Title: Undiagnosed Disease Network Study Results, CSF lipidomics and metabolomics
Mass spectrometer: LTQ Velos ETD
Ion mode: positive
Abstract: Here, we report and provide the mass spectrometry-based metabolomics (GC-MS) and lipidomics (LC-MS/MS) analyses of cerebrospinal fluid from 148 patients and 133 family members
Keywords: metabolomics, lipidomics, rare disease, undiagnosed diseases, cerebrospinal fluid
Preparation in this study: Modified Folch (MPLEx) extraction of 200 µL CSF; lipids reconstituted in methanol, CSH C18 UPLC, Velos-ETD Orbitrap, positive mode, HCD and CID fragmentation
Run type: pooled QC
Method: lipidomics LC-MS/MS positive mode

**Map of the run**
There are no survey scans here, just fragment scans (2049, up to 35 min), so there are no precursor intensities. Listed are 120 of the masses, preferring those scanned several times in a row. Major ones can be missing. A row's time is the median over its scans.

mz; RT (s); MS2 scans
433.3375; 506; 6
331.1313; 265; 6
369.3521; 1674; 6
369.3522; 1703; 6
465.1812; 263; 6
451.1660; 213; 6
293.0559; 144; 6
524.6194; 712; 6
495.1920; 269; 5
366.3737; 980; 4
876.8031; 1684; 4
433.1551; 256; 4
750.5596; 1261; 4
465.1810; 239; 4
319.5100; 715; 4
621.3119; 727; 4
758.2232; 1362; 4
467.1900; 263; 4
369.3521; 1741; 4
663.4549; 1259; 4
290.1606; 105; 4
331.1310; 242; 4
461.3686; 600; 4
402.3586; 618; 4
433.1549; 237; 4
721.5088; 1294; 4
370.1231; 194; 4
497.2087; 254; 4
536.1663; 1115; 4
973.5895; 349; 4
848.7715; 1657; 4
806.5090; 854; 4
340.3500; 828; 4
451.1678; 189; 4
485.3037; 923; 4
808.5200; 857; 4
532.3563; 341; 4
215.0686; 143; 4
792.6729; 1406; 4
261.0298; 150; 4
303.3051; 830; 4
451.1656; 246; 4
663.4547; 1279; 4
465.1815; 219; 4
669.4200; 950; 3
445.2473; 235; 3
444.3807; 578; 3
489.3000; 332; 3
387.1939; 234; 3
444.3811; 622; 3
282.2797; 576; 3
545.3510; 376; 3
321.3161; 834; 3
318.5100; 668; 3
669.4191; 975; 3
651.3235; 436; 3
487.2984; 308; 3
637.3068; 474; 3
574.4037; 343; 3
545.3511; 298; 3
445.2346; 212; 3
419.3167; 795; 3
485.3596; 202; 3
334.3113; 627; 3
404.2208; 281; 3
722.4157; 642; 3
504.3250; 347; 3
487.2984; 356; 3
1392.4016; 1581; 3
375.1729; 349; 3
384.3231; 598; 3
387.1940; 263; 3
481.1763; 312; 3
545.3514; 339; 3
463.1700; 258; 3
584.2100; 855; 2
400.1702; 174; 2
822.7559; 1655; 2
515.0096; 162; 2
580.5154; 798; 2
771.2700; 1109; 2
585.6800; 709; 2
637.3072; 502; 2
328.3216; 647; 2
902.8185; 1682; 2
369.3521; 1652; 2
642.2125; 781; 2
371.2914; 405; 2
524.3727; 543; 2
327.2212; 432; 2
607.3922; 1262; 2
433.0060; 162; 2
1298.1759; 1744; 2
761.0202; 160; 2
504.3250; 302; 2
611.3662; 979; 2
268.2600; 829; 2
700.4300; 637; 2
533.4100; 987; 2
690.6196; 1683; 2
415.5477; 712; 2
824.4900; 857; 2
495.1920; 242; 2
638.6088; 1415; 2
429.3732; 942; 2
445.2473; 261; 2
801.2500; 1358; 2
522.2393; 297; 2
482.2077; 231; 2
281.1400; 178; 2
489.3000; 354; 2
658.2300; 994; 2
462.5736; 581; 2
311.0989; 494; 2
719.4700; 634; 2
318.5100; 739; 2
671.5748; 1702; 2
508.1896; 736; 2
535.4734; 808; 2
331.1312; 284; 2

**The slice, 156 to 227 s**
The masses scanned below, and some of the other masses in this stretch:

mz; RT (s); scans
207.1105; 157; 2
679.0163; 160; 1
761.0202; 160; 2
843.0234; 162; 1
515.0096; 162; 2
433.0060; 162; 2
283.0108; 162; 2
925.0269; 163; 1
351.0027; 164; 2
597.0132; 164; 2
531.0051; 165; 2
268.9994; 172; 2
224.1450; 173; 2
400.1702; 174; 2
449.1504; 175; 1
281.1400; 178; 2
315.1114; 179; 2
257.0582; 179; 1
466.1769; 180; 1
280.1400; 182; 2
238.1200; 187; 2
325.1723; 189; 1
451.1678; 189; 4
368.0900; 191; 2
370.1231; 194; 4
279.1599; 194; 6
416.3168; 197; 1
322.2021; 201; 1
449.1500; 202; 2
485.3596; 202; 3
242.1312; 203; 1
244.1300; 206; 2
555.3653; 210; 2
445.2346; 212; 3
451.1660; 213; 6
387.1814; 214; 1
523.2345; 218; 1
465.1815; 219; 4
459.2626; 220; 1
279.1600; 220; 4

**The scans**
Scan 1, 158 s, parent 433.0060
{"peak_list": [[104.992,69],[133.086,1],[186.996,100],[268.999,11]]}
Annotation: Likely salt cluster ion: C10H15O10Na6+.

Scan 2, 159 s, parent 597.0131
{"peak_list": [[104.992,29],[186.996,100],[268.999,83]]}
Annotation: Likely salt cluster ion: C14H21O14Na8+.

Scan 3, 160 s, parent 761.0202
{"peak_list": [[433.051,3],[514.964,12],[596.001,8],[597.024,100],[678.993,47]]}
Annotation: Likely salt cluster ion: C18H27O18Na10+. This scan alone may not settle the call.

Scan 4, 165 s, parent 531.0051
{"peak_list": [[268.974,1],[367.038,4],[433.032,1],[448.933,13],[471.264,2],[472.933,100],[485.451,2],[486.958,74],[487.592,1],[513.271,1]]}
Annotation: Likely inorganic or metal-containing ion.

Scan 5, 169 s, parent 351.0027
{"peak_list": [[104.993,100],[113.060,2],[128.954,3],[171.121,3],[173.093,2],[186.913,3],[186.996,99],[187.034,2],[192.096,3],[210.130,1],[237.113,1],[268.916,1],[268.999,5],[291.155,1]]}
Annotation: Likely salt cluster ion: C8H12O8Na5+.

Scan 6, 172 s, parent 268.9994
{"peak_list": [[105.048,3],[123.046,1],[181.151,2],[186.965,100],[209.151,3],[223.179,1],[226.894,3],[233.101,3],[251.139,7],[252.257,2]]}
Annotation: Likely salt cluster ion: C6H9O6Na4+. This scan alone may not settle the call.

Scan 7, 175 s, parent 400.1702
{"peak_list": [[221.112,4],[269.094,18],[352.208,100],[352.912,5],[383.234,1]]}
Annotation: Best ion formula, uncertain: C21H26N3O3S+.

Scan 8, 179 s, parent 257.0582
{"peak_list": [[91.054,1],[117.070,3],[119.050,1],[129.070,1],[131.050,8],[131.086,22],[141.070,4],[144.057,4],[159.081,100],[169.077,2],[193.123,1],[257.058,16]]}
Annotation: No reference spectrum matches. Tentative formulas, best first: C11H14O5P+, score 0.54; C12H14ClO4+, score 0.38; C13H14KO3+, score 0.09. If right, neutral C11H13O5P, [M+H]+. If C11H14O5P+: assigned product ions: 159.081 C11H11O+, 131.086 C10H11+, 131.050 C9H7O+. Losses from the precursor: H3PO4 to 159.081.

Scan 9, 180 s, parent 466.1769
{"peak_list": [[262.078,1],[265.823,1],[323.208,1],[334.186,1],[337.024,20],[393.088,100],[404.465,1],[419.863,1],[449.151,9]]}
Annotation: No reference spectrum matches. Tentative formulas, best first: C28H24N3O4+, score 0.79. If C28H24N3O4+: fragment formulas: 449.151 C28H21N2O4+, 393.088 C24H13N2O4+.

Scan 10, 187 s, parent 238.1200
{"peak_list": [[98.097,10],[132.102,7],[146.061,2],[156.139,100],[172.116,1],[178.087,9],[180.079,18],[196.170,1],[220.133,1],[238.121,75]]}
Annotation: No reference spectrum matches. Tentative formulas, best first: C9H21NO4P+, score 0.12. Fragments with one fitting formula: 156.139 C9H18NO+, 132.102 C6H14NO2+, 98.097 C6H12N+.

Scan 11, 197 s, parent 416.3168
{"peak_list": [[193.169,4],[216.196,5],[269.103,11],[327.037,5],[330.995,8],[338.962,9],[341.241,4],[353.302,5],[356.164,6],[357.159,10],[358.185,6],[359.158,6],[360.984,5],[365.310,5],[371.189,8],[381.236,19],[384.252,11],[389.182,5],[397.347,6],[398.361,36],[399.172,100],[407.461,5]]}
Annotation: Best ion formula, uncertain: C26H42NO3+.

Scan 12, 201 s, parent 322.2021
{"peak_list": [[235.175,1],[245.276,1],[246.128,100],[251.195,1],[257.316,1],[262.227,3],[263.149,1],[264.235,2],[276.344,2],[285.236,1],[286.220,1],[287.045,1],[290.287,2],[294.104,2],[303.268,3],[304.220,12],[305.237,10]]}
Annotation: Best ion formula, uncertain: C18H28NO4+. This scan alone may not settle the call. Much of the strong signal is not assigned to this ion.

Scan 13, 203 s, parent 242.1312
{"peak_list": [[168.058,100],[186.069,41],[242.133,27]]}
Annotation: [M+H]+ of C13H20ClNO, probably threo-Dihydrobupropion, CC(NC(C)(C)C)C(O)c1cccc(Cl)c1. Likely class: Benzene and substituted derivatives.
Candidates for C13H20ClNO [M+H]+, with the chance of each: threo-Dihydrobupropion, CC(NC(C)(C)C)C(O)c1cccc(Cl)c1: 0.78; something else: 0.22
Peak assignments: 242.133 = C13H21ClNO+ (precursor); 186.069 = C9H13ClNO+ (piece *NC(C)C(O)c1cccc(Cl)c1); 168.058 = C9H11ClN+ (loss of C4H10O)

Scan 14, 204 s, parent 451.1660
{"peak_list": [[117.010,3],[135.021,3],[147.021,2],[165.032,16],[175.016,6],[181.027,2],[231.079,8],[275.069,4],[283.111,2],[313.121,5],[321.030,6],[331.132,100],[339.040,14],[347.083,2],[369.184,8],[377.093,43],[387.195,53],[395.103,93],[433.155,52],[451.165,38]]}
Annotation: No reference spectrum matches. Tentative formulas, best first: C19H33O8P2+, score 0.53. If right, neutral C19H32O8P2, [M+H]+. If C19H33O8P2+: fragment formulas: 433.155 C19H31O7P2+, 395.103 C15H25O8P2+, 377.093 C15H23O7P2+, 369.184 C19H30O5P+, 339.040 C11H17O8P2+, 321.030 C11H15O7P2+, 313.121 C15H22O5P+, 231.079 C10H16O4P+, 175.016 C6H8O4P+, 165.032 C5H10O4P+. Losses from the precursor: H2O to 433.155, C4H8 to 395.103.

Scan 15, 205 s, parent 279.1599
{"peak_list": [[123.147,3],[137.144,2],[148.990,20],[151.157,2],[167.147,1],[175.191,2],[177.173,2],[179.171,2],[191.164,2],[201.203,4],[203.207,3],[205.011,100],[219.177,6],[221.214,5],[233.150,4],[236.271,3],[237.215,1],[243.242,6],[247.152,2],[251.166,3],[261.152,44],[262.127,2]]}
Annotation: The ion is C16H23O4+. This scan alone may not settle the call. Much of the strong signal is not assigned to this ion.

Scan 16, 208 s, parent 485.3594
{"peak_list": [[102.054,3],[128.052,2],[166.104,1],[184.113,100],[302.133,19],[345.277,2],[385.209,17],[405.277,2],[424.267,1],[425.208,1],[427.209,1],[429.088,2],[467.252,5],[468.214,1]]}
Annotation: Best ion formula, uncertain: C26H49N2O6+. This scan alone may not settle the call.
Peak assignments: 184.113 = C13H14N+

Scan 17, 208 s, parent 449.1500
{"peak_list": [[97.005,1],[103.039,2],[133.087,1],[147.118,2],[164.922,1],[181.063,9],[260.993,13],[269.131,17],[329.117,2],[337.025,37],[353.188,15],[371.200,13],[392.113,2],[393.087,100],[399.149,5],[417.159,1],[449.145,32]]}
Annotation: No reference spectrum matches. Tentative formulas, best first: C19H31O8P2+, score 0.38; C24H27NaO5P+, score 0.15. Losses from the precursor: C4H8 to 393.087.

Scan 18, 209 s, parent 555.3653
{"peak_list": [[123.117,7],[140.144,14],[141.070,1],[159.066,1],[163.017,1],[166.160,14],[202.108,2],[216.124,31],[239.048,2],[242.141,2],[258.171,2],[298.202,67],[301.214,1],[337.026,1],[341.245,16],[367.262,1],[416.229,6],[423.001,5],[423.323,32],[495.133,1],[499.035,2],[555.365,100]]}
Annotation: Ion C29H51N2O8+, likely [M+H]+ of C29H50N2O8; structure open. This scan alone may not settle the call.
Peak assignments: 555.365 = C29H51N2O8+ (precursor); 423.323 = C24H43N2O4+ (loss of C5H8O4); 416.229 = C20H34NO8+ (loss of C9H17N); 341.245 = C18H33N2O4+; 298.202 = C16H28NO4+; 216.124 = C10H18NO4+; 166.160 = C11H20N+; 140.144 = C9H18N+; 123.117 = C9H15+

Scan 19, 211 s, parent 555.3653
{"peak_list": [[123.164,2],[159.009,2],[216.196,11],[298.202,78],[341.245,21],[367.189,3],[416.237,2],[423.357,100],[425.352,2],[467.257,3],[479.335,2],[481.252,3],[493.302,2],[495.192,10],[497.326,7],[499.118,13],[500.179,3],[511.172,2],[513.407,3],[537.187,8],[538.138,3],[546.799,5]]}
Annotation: Best ion formula, uncertain: C29H51N2O8+. This scan alone may not settle the call.

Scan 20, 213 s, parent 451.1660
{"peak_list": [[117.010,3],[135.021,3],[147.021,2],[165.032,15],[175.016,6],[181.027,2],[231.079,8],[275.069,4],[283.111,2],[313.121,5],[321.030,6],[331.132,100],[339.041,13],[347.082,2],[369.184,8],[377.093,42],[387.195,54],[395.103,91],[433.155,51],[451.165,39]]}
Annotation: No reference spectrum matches. Tentative formulas, best first: C19H33O8P2+, score 0.53. If right, neutral C19H32O8P2, [M+H]+. If C19H33O8P2+: fragments: 433.155 C19H31O7P2+, 395.103 C15H25O8P2+, 377.093 C15H23O7P2+, 369.184 C19H30O5P+, 339.041 C11H17O8P2+, 321.030 C11H15O7P2+, 313.121 C15H22O5P+, 231.079 C10H16O4P+, 175.016 C6H8O4P+, 165.032 C5H10O4P+. Losses from the precursor: H2O to 433.155, C4H8 to 395.103.

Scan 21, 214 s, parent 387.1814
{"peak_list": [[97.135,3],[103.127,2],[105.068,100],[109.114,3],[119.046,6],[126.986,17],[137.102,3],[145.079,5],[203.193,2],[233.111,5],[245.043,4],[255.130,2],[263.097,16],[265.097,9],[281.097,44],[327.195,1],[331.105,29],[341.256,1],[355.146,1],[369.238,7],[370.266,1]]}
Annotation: Best ion formula, uncertain: C22H27O6+. Much of the strong signal is not assigned to this ion.

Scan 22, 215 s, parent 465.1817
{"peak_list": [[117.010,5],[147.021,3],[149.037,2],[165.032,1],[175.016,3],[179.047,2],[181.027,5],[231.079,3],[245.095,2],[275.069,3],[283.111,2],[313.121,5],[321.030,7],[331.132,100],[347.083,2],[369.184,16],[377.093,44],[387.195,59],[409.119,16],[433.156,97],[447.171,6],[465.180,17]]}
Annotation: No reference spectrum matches. Tentative formulas, best first: C20H35O8P2+, score 0.56. If right, neutral C20H34O8P2, [M+H]+. If C20H35O8P2+: fragments: 447.171 C20H33O7P2+, 433.156 C19H31O7P2+, 409.119 C16H27O8P2+, 377.093 C15H23O7P2+, 369.184 C19H30O5P+, 321.030 C11H15O7P2+, 313.121 C15H22O5P+, 181.027 C5H10O5P+. Losses from the precursor: CH4O to 433.156, C4H8 to 409.119.

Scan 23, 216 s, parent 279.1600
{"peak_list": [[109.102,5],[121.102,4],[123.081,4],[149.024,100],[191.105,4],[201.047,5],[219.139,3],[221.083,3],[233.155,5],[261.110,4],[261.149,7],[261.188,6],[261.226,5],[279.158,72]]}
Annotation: Ion C16H23O4+, likely [M+H]+ of C16H22O4; structure open. Likely class: Benzene and substituted derivatives.
Peak assignments: 279.158 = C16H23O4+ (precursor); 261.149 = C16H21O3+ (loss of H2O); 233.155 = C15H21O2+ (loss of CH2O2); 149.024 = C8H5O3+ (loss of C8H18O); 123.081 = C8H11O+ (loss of C8H12O3); 121.102 = C9H13+ (loss of C7H10O4); 109.102 = C8H13+ (loss of C8H10O4)

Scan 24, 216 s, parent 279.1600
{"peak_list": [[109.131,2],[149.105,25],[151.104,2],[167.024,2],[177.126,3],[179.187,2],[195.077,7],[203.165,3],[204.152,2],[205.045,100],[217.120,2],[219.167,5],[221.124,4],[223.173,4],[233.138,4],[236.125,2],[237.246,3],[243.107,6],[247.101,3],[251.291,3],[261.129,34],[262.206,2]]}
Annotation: The ion is C16H23O4+. This scan alone may not settle the call. Much of the strong signal is not assigned to this ion.

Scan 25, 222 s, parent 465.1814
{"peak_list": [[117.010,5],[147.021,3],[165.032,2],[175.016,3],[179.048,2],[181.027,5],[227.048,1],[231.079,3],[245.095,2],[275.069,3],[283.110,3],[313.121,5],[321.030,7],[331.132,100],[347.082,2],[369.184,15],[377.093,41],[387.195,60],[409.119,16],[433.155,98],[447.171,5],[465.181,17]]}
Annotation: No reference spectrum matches. Tentative formulas, best first: C20H35O8P2+, score 0.77. If right, neutral C20H34O8P2, [M+H]+. If C20H35O8P2+: assigned product ions: 447.171 C20H33O7P2+, 433.155 C19H31O7P2+, 409.119 C16H27O8P2+, 377.093 C15H23O7P2+, 369.184 C19H30O5P+, 321.030 C11H15O7P2+, 313.121 C15H22O5P+, 181.027 C5H10O5P+. Losses from the precursor: CH4O to 433.155, C4H8 to 409.119.

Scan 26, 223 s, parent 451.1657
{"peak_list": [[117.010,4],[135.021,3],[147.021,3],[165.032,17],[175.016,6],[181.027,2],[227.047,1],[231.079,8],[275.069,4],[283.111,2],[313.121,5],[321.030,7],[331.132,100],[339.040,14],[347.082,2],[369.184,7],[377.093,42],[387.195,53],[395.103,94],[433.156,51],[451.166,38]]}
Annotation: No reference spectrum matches. Tentative formulas, best first: C19H33O8P2+, score 0.70. If right, neutral C19H32O8P2, [M+H]+. If C19H33O8P2+: fragment formulas: 433.156 C19H31O7P2+, 395.103 C15H25O8P2+, 377.093 C15H23O7P2+, 369.184 C19H30O5P+, 339.040 C11H17O8P2+, 321.030 C11H15O7P2+, 313.121 C15H22O5P+, 231.079 C10H16O4P+, 175.016 C6H8O4P+, 165.032 C5H10O4P+. Losses from the precursor: H2O to 433.156, C4H8 to 395.103.

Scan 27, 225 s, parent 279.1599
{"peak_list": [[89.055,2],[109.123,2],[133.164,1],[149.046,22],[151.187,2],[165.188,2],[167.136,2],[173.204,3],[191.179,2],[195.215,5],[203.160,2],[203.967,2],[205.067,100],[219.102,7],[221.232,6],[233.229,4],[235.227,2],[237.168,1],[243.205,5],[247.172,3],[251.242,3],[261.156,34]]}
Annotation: The ion is C16H23O4+. This scan alone may not settle the call. Much of the strong signal is not assigned to this ion.

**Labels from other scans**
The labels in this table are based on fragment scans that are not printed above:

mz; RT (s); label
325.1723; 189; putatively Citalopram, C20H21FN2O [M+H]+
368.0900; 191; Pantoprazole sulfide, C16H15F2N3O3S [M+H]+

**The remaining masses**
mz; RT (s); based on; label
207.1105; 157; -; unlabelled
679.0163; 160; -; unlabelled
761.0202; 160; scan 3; probably a salt cluster ion
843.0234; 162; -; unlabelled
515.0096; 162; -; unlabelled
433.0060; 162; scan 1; probably a salt cluster ion
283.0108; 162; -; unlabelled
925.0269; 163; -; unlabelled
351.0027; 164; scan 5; probably a salt cluster ion
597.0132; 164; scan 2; probably a salt cluster ion
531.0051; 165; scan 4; probably an inorganic or metal-containing ion
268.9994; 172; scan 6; probably a salt cluster ion
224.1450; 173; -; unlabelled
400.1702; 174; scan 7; tentatively C21H26N3O3S+
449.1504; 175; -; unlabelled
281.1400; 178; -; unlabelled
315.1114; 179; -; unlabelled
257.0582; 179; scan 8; unlabelled
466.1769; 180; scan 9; unlabelled
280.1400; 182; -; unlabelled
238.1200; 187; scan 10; unlabelled
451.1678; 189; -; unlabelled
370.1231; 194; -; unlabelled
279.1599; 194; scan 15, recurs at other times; probably C16H23O4+ (the spectrum may be mixed) (perhaps background, or a peak's tail)
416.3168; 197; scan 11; tentatively C26H42NO3+
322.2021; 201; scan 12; tentatively C18H28NO4+ (the spectrum may be mixed)
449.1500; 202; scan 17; unlabelled
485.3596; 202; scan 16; tentatively C26H49N2O6+
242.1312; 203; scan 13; likely threo-Dihydrobupropion, C13H20ClNO [M+H]+
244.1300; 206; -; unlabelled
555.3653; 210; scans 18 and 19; probably C29H50N2O8 [M+H]+
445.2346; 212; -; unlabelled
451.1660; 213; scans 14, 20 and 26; unlabelled
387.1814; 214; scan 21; tentatively C22H27O6+ (the spectrum may be mixed)
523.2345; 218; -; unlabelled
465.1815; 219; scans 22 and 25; unlabelled
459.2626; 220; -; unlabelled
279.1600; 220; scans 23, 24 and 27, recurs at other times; probably C16H22O4 [M+H]+ (perhaps background, or a peak's tail)